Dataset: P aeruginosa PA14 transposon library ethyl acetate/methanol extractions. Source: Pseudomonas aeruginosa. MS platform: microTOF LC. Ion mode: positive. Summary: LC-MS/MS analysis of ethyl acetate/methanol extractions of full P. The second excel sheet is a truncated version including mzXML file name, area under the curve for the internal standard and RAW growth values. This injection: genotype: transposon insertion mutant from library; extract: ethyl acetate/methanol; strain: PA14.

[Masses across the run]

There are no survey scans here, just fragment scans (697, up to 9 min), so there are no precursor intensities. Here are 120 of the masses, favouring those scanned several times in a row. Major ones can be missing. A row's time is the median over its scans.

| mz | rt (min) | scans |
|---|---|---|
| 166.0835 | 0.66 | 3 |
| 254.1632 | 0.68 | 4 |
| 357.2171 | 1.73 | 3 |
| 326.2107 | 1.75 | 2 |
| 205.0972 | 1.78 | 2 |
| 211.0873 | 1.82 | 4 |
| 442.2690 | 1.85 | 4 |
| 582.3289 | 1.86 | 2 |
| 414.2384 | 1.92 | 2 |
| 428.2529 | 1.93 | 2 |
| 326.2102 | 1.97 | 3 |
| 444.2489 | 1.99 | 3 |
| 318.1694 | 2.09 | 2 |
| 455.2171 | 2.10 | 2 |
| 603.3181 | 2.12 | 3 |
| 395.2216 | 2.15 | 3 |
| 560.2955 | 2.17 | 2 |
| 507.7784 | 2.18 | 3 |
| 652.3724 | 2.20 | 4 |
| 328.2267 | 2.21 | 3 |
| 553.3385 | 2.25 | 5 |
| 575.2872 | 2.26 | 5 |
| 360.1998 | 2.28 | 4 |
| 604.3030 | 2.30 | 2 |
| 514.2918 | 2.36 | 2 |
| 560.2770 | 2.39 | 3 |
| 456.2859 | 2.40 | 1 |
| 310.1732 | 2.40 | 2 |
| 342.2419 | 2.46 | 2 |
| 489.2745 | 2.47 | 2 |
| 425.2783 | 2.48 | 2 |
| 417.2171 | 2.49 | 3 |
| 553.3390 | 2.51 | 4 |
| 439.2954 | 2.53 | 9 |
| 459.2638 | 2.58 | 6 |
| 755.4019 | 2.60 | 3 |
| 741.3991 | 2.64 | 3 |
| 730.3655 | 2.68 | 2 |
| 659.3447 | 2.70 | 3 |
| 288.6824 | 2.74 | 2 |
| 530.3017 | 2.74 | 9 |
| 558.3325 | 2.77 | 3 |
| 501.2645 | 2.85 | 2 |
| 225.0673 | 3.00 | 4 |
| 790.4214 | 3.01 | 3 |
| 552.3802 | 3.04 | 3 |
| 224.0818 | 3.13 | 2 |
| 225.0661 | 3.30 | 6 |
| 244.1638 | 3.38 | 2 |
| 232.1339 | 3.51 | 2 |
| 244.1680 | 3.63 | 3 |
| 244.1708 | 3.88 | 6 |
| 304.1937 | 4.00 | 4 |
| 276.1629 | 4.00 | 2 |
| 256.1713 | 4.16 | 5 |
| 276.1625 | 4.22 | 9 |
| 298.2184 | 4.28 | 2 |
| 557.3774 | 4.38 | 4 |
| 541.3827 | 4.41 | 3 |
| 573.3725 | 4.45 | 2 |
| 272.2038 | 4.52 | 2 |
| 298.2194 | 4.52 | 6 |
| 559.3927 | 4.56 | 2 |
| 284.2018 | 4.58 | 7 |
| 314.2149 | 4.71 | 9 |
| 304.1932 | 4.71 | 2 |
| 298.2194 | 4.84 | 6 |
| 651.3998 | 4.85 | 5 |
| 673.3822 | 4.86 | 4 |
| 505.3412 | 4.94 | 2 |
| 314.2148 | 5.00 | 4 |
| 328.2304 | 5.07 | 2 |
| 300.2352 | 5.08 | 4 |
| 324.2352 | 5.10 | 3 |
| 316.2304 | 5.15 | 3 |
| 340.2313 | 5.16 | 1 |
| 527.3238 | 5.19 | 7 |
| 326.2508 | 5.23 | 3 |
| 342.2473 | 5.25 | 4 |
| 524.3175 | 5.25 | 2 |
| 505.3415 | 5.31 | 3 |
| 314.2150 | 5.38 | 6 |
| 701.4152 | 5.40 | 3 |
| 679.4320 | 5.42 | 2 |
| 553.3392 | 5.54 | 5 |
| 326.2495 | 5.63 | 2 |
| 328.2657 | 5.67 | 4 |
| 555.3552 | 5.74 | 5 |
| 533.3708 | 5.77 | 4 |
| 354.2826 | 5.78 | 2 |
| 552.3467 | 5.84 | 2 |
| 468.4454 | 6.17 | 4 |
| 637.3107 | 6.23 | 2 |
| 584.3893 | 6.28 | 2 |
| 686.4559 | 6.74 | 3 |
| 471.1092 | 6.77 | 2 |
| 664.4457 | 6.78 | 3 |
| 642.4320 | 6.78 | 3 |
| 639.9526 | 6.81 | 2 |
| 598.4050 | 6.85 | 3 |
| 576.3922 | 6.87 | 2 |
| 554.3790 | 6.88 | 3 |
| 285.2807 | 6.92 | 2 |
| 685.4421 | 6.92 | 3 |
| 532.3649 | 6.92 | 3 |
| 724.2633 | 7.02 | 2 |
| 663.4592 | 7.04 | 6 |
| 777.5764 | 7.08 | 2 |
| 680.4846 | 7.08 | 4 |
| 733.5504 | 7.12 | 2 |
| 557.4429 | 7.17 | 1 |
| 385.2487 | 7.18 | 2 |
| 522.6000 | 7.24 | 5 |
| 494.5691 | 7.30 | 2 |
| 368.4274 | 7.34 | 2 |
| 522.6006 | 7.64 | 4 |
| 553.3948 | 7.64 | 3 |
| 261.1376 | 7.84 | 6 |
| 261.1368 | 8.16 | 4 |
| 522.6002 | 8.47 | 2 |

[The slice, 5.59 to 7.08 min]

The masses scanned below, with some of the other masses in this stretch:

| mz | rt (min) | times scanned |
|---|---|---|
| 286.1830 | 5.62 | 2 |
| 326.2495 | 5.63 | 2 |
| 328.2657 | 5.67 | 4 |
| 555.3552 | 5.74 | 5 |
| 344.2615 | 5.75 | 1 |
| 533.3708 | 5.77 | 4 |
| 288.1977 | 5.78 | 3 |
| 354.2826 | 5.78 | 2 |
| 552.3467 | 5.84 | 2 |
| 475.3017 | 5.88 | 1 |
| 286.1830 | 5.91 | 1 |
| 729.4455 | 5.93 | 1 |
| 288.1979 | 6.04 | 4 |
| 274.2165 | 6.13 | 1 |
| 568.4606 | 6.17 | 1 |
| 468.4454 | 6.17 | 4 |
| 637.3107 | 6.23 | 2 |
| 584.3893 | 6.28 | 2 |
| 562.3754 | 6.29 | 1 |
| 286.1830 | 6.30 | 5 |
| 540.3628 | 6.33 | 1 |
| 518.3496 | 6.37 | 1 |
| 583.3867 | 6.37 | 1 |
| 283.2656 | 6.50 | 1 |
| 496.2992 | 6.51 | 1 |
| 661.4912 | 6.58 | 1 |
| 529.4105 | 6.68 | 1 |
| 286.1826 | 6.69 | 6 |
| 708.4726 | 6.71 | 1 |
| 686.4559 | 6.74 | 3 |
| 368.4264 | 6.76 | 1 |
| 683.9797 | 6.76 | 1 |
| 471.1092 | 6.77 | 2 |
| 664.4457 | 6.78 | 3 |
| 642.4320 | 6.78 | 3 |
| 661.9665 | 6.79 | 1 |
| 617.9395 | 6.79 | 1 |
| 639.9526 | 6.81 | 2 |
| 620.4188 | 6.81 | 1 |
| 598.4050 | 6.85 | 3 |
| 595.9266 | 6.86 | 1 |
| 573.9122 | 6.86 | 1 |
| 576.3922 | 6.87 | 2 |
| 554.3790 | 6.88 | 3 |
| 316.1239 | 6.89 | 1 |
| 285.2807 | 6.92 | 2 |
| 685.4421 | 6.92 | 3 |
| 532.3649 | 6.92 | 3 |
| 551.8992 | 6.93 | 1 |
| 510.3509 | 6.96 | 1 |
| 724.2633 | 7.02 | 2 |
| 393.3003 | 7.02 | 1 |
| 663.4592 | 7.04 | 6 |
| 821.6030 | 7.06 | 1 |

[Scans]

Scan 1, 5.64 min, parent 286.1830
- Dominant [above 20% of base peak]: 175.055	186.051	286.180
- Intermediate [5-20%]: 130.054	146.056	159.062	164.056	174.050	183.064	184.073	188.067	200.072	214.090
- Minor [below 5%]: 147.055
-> Ion formula probably C18H24NO2+. This scan alone may not settle the call. Some main peaks are unassigned, so the spectrum may be mixed.

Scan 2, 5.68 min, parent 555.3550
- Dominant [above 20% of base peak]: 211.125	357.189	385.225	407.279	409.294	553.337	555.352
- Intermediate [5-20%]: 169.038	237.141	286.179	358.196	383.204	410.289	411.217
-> Composition C28H52NaO9+; not identified further. Confidence 1.00. Likely class: Fatty Acyls.
Annotated peaks:
- 555.352 = precursor
- 407.279 = C22H40NaO5+ (loss of C6H12O4)
- 385.225 = C20H33O7+
- 383.204 = C18H32NaO7+ (loss of C10H20O2)

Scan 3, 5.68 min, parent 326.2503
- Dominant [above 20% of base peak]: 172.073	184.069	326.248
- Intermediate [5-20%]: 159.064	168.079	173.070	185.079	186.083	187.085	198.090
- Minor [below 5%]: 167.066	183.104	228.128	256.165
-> Ion formula probably C22H32NO+. This scan alone may not settle the call.

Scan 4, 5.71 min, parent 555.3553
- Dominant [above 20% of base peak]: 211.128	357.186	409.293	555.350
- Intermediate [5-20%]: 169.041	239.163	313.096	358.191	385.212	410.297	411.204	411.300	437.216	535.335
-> Composition C28H52NaO9+; not identified further. This scan alone may not settle the call.

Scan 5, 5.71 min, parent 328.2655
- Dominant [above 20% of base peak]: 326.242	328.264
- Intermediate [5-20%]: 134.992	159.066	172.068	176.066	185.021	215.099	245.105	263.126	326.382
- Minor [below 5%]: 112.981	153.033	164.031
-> Ion formula probably C22H34NO+. This scan alone may not settle the call.

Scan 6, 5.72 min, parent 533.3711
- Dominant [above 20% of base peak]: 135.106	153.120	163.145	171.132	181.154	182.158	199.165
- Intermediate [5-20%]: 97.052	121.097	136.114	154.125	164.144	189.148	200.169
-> Ion formula probably C28H53O9+. This scan alone may not settle the call. Some main peaks are unassigned, so the spectrum may be mixed.

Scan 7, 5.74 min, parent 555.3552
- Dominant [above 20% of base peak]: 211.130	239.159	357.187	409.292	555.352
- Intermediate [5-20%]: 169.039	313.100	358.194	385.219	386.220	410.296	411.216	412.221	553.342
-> [M+Na]+ of C28H52O9; a weak lead is CCCCCCCCCC(CC(=O)O)OC(=O)CC(CCCCCCC)OC1OC(C)C(O)C(O)C1O or something close to it. Confidence 0.51.
Annotated peaks:
- 555.352 = precursor
- 409.292 = C22H42NaO5+ (loss of C6H10O4)
- 211.130 = C10H20NaO3+
Candidates for C28H52O9 [M+Na]+, with the chance of each:
- CCCCCCCCCC(CC(=O)O)OC(=O)CC(CCCCCCC)OC1OC(C)C(O)C(O)C1O, p=0.40
- CCCCCCCCCC(CC(=O)OC(CCCCCCC)CC(=O)O)OC1OC(C)C(O)C(O)C1O, p=0.15
- other, p=0.45

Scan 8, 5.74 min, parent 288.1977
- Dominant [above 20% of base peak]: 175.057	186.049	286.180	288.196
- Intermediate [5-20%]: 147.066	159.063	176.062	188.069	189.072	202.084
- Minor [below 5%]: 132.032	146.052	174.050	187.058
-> Ion formula probably C18H26NO2+.

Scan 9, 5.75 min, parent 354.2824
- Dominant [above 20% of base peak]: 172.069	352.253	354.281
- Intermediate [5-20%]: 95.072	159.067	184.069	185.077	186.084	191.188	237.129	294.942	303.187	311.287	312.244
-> Ion formula probably C24H36NO+. This scan alone may not settle the call.

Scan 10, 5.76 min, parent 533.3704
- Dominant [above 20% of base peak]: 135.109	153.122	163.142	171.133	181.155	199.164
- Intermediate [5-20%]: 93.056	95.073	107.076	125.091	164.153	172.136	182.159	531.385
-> Appears at about the same time as scan 7, and together they fit one molecule, C28H52O9, as [M+Na]+ there and [M+H]+ here. That would make the ion C28H53O9+.

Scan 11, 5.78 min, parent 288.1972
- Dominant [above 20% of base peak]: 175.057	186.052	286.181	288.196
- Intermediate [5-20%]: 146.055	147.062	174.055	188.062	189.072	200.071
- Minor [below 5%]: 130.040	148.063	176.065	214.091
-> Ion formula probably C18H26NO2+. This scan alone may not settle the call.

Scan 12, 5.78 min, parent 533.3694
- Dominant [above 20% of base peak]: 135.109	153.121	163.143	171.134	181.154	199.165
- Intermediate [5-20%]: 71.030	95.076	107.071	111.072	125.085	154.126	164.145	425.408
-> Elutes with scan 7, and the two masses fit one molecule, C28H52O9, as [M+Na]+ there and [M+H]+ here. The ion is then C28H53O9+.

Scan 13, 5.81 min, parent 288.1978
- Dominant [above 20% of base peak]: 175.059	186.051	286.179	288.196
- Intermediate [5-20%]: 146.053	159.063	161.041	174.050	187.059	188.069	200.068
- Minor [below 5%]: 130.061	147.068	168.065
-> Ion formula probably C18H26NO2+. This scan alone may not settle the call.

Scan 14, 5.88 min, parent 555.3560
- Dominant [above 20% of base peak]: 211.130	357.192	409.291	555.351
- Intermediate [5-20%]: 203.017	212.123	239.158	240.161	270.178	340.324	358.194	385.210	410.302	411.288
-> [M+Na]+ of C28H52O9; a weak lead is CCCCCCCCCC(CC(=O)O)OC(=O)CC(CCCCCCC)OC1OC(C)C(O)C(O)C1O or something close to it. This scan alone may not settle the call. Confidence 0.50.
Annotated peaks:
- 555.351 = precursor
- 409.291 = C22H42NaO5+ (loss of C6H10O4)
- 211.130 = C10H20NaO3+
Candidates for C28H52O9 [M+Na]+, with the chance of each:
- CCCCCCCCCC(CC(=O)O)OC(=O)CC(CCCCCCC)OC1OC(C)C(O)C(O)C1O, p=0.34
- CCCCCCCCCC(CC(=O)OC(CCCCCCC)CC(=O)O)OC1OC(C)C(O)C(O)C1O, p=0.11
- other, p=0.55

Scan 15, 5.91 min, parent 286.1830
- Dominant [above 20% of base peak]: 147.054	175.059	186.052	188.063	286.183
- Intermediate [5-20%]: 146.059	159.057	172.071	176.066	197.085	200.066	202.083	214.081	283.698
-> Ion formula probably C18H24NO2+. This scan alone may not settle the call. Some main peaks are unassigned, so the spectrum may be mixed.

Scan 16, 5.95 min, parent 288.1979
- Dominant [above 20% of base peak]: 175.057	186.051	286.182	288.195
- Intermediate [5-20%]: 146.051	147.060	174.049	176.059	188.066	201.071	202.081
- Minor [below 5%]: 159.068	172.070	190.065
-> Ion formula probably C18H26NO2+. This scan alone may not settle the call.

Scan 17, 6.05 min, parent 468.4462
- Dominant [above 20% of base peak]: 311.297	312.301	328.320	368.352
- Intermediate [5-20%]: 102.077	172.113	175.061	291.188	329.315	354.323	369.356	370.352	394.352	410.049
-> [M+H]+ of C29H57NO3; a weak lead is CCCCCCCCCCCCCCCCCC(=O)OCCN1C(C)(C)CC(O)CC1(C)C or something close to it. Confidence 0.65. Likely class: Fatty Acyls. This scan alone may not settle the call.
Annotated peaks:
- 368.352 = C23H46NO2+ (loss of C6H12O)
- 328.320 = C20H42NO2+ (loss of C9H16O)
- 311.297 = C20H39O2+ (loss of C9H19NO)

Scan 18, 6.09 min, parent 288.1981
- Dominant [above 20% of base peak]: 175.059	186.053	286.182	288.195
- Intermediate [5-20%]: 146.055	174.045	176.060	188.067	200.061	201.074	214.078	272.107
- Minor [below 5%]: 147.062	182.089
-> Ion formula probably C18H26NO2+. This scan alone may not settle the call.

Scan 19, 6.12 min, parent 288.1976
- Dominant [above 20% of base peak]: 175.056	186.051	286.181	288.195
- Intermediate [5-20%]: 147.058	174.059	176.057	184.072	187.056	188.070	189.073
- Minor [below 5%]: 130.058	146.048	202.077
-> Ion formula probably C18H26NO2+. This scan alone may not settle the call.

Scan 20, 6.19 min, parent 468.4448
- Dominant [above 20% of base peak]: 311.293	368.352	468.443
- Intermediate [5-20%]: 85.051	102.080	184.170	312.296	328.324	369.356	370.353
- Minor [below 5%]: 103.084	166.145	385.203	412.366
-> [M+H]+ of C29H57NO3; a weak lead is CCCCCCCCCCCCCCCCCC(=O)OCCN1C(C)(C)CC(O)CC1(C)C or something close to it. Confidence 0.60. Likely class: Fatty Acyls.
Annotated peaks:
- 468.443 = precursor
- 368.352 = C23H46NO2+ (loss of C6H12O)
- 328.324 = C20H42NO2+ (loss of C9H16O)
- 311.293 = C20H39O2+ (loss of C9H19NO)
- 184.170 = C11H22NO+

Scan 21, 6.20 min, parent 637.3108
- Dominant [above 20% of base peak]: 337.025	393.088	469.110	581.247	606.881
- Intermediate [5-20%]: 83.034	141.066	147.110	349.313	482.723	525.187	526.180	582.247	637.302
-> C33H51O8P2+; most likely C33H50O8P2 as [M+H]+. No structure assigned. This scan alone may not settle the call. Confidence 0.73.
Annotated peaks:
- 637.302 = precursor
- 581.247 = C29H43O8P2+ (loss of C4H8)
- 393.088 = C15H23O8P2+
- 141.066 = C4H14O3P+
Candidates for C33H50O8P2 [M+H]+, with the chance of each:
- CC(C)(C)c1ccc(OP2(=O)OCC3(CO2)COP(=O)(Oc2ccc(C(C)(C)C)cc2C(C)(C)C)OC3)c(C(C)(C)C)c1, p=0.35
- other, p=0.65

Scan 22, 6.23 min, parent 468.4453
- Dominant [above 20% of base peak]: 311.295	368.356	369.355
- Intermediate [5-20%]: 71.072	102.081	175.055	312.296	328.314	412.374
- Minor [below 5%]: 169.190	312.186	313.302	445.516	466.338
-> [M+H]+ of C29H57NO3; a weak lead is CCCCCCCCCCCCCCCCCC(=O)OCCN1C(C)(C)CC(O)CC1(C)C or something close to it. Confidence 0.58.
Annotated peaks:
- 412.374 = C25H50NO3+ (loss of C4H8)
- 369.355 = C27H45+
- 368.356 = C23H46NO2+ (loss of C6H12O)
- 311.295 = C20H39O2+ (loss of C9H19NO)

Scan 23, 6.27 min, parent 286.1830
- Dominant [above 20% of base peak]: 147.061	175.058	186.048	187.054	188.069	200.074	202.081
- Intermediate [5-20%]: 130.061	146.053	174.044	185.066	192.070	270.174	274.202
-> Ion formula probably C18H24NO2+. This scan alone may not settle the call. Some main peaks are unassigned, so the spectrum may be mixed.

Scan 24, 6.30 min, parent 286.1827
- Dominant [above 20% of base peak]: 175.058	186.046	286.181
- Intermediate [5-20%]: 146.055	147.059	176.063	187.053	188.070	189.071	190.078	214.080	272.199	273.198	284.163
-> Ion formula probably C18H24NO2+. This scan alone may not settle the call. Some main peaks are unassigned, so the spectrum may be mixed.

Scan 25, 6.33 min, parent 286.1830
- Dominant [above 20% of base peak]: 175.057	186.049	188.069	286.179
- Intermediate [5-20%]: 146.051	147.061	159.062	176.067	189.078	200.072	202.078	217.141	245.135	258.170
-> Ion formula probably C18H24NO2+. This scan alone may not settle the call.

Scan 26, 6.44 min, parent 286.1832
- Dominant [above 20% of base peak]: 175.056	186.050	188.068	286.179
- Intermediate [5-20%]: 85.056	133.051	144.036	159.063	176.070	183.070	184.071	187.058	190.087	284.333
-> Ion formula probably C18H24NO2+. This scan alone may not settle the call. Some main peaks are unassigned, so the spectrum may be mixed.

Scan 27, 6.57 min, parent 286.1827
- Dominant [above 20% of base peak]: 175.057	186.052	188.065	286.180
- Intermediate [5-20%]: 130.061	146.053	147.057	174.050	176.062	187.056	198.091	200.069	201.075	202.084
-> Probably not a sample metabolite as such: calcium adduct ion, CaC15H29NNa+. Confidence 0.79.

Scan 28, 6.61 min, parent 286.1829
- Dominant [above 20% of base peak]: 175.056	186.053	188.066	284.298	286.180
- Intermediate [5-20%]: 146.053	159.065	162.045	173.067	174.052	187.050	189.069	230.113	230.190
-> Ion formula probably C18H24NO2+. This scan alone may not settle the call.

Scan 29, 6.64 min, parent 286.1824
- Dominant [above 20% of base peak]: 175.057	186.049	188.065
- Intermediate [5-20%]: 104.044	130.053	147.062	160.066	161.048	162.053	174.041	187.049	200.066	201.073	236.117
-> Ion formula probably C18H24NO2+. Some main peaks are unassigned, so the spectrum may be mixed.

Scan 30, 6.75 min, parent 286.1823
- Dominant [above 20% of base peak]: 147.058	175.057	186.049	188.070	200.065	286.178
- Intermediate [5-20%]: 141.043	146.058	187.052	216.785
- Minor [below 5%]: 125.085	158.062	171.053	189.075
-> Ion formula probably C18H24NO2+. Some main peaks are unassigned, so the spectrum may be mixed.

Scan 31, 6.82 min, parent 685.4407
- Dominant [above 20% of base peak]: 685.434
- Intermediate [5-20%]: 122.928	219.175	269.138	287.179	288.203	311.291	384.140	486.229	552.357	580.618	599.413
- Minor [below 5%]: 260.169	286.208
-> Ion formula probably C42H63NaO4P+. Another ion of the same compound would help confirm this.

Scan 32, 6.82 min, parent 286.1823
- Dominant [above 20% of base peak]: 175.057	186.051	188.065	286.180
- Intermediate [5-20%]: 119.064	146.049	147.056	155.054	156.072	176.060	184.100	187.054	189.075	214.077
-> Ion formula probably C18H24NO2+. This scan alone may not settle the call. Some main peaks are unassigned, so the spectrum may be mixed.

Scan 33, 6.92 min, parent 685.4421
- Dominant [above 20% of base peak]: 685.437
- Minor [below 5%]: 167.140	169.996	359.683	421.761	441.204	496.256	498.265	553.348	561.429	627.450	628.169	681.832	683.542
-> Ion formula probably C42H63NaO4P+. Another ion of the same compound would help confirm this.

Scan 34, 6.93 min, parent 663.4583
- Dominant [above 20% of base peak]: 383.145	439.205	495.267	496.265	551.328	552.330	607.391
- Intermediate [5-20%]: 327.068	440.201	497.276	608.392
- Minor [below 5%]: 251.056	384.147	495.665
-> [M+H]+ of C42H63O4P; best candidate, uncertain: Tris(2,4-di-tert-butylphenyl)phosphate, CC(C)(C)c1ccc(OP(=O)(Oc2ccc(C(C)(C)C)cc2C(C)(C)C)Oc2ccc(C(C)(C)C)cc2C(C)(C)C)c(C(C)(C)C)c1. Confidence 0.63. Likely class: Organic phosphoric acids and derivatives.
Annotated peaks:
- 607.391 = C38H56O4P+ (loss of C4H8)
- 551.328 = C34H48O4P+ (loss of C8H16)
- 497.276 = C30H42O4P+ (loss of C12H22)
- 495.267 = C30H40O4P+ (loss of C12H24)
- 439.205 = C26H32O4P+
Candidates for C42H63O4P [M+H]+, with the chance of each:
- Tris(2,4-di-tert-butylphenyl)phosphate, CC(C)(C)c1ccc(OP(=O)(Oc2ccc(C(C)(C)C)cc2C(C)(C)C)Oc2ccc(C(C)(C)C)cc2C(C)(C)C)c(C(C)(C)C)c1, p=0.63
- other, p=0.37

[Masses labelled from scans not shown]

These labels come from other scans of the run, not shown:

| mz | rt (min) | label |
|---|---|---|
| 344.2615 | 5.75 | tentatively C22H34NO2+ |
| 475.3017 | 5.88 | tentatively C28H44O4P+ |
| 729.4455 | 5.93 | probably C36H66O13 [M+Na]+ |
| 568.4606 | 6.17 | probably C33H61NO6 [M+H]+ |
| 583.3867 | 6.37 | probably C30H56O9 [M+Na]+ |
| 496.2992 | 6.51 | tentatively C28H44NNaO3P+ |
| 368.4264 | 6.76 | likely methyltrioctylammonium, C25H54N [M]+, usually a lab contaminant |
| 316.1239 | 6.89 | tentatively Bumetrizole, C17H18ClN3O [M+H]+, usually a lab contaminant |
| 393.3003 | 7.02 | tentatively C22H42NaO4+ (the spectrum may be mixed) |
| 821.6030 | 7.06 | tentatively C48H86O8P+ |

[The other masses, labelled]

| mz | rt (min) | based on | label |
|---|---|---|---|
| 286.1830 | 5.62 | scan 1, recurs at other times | tentatively C18H24NO2+ (the spectrum may be mixed) (perhaps background, or a peak's tail) |
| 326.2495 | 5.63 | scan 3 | tentatively C22H32NO+ |
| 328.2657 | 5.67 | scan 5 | tentatively C22H34NO+ |
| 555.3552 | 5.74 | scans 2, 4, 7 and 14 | tentatively CCCCCCCCCC(CC(=O)O)OC(=O)CC(CCCCCCC)OC1OC(C)C(O)C(O)C1O or an isomer, C28H52O9 [M+Na]+ |
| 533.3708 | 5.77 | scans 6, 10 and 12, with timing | probably [M+H]+ of the molecule that gives 555.3552 (C28H52O9) |
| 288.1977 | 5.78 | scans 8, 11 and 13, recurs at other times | tentatively C18H26NO2+ (perhaps background, or a peak's tail) |
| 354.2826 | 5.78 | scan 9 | tentatively C24H36NO+ |
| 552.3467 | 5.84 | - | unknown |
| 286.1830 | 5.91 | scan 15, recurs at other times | tentatively C18H24NO2+ (the spectrum may be mixed) (perhaps background, or a peak's tail) |
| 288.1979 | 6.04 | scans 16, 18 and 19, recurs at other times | tentatively C18H26NO2+ (perhaps background, or a peak's tail) |
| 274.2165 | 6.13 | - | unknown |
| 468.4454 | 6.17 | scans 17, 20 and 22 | tentatively CCCCCCCCCCCCCCCCCC(=O)OCCN1C(C)(C)CC(O)CC1(C)C or an isomer, C29H57NO3 [M+H]+, usually a lab contaminant |
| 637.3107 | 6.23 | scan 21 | probably C33H50O8P2 [M+H]+ |
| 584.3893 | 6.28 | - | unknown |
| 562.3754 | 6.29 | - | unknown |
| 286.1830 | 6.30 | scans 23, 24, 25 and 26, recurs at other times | tentatively C18H24NO2+ (the spectrum may be mixed) (perhaps background, or a peak's tail) |
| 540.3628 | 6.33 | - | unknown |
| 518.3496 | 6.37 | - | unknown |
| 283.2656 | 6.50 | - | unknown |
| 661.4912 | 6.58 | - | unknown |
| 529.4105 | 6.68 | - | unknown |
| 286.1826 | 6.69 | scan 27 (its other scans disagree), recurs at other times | probably a calcium adduct ion (perhaps background, or a peak's tail) |
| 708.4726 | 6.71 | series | probably a PEG-type polymer or detergent, one of a series with steps of C2H4O |
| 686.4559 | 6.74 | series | probably a PEG-type polymer or detergent, one of a series with steps of C2H4O |
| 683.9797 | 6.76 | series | probably a PEG-type polymer or detergent, one of a series with steps of C2H4O |
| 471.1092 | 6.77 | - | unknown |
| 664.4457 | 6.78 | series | probably a PEG-type polymer or detergent, one of a series with steps of C2H4O |
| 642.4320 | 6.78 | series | probably a PEG-type polymer or detergent, one of a series with steps of C2H4O |
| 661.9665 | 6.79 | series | probably a PEG-type polymer or detergent, one of a series with steps of C2H4O |
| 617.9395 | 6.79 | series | probably a PEG-type polymer or detergent, one of a series with steps of C2H4O |
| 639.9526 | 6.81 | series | probably a PEG-type polymer or detergent, one of a series with steps of C2H4O |
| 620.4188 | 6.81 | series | probably a PEG-type polymer or detergent, one of a series with steps of C2H4O |
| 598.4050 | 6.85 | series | probably a PEG-type polymer or detergent, one of a series with steps of C2H4O |
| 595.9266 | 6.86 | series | probably a PEG-type polymer or detergent, one of a series with steps of C2H4O |
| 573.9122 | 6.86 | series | probably a PEG-type polymer or detergent, one of a series with steps of C2H4O |
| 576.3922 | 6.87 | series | probably a PEG-type polymer or detergent, one of a series with steps of C2H4O |
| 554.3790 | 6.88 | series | probably a PEG-type polymer or detergent, one of a series with steps of C2H4O |
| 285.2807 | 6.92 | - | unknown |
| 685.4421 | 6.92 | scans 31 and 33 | tentatively C42H63NaO4P+ |
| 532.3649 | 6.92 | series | probably a PEG-type polymer or detergent, one of a series with steps of C2H4O |
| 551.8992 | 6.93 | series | probably a PEG-type polymer or detergent, one of a series with steps of C2H4O |
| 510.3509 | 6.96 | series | probably a PEG-type polymer or detergent, one of a series with steps of C2H4O |
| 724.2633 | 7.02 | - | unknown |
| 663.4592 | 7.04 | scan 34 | tentatively Tris(2,4-di-tert-butylphenyl)phosphate, C42H63O4P [M+H]+, usually a lab contaminant |

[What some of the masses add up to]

- At 5.74 min, 2 masses probably come from one molecule, tentatively CCCCCCCCCC(CC(=O)O)OC(=O)CC(CCCCCCC)OC1OC(C)C(O)C(O)C1O or an isomer (C28H52O9): 555.3552 [M+Na]+ and 533.3708 [M+H]+.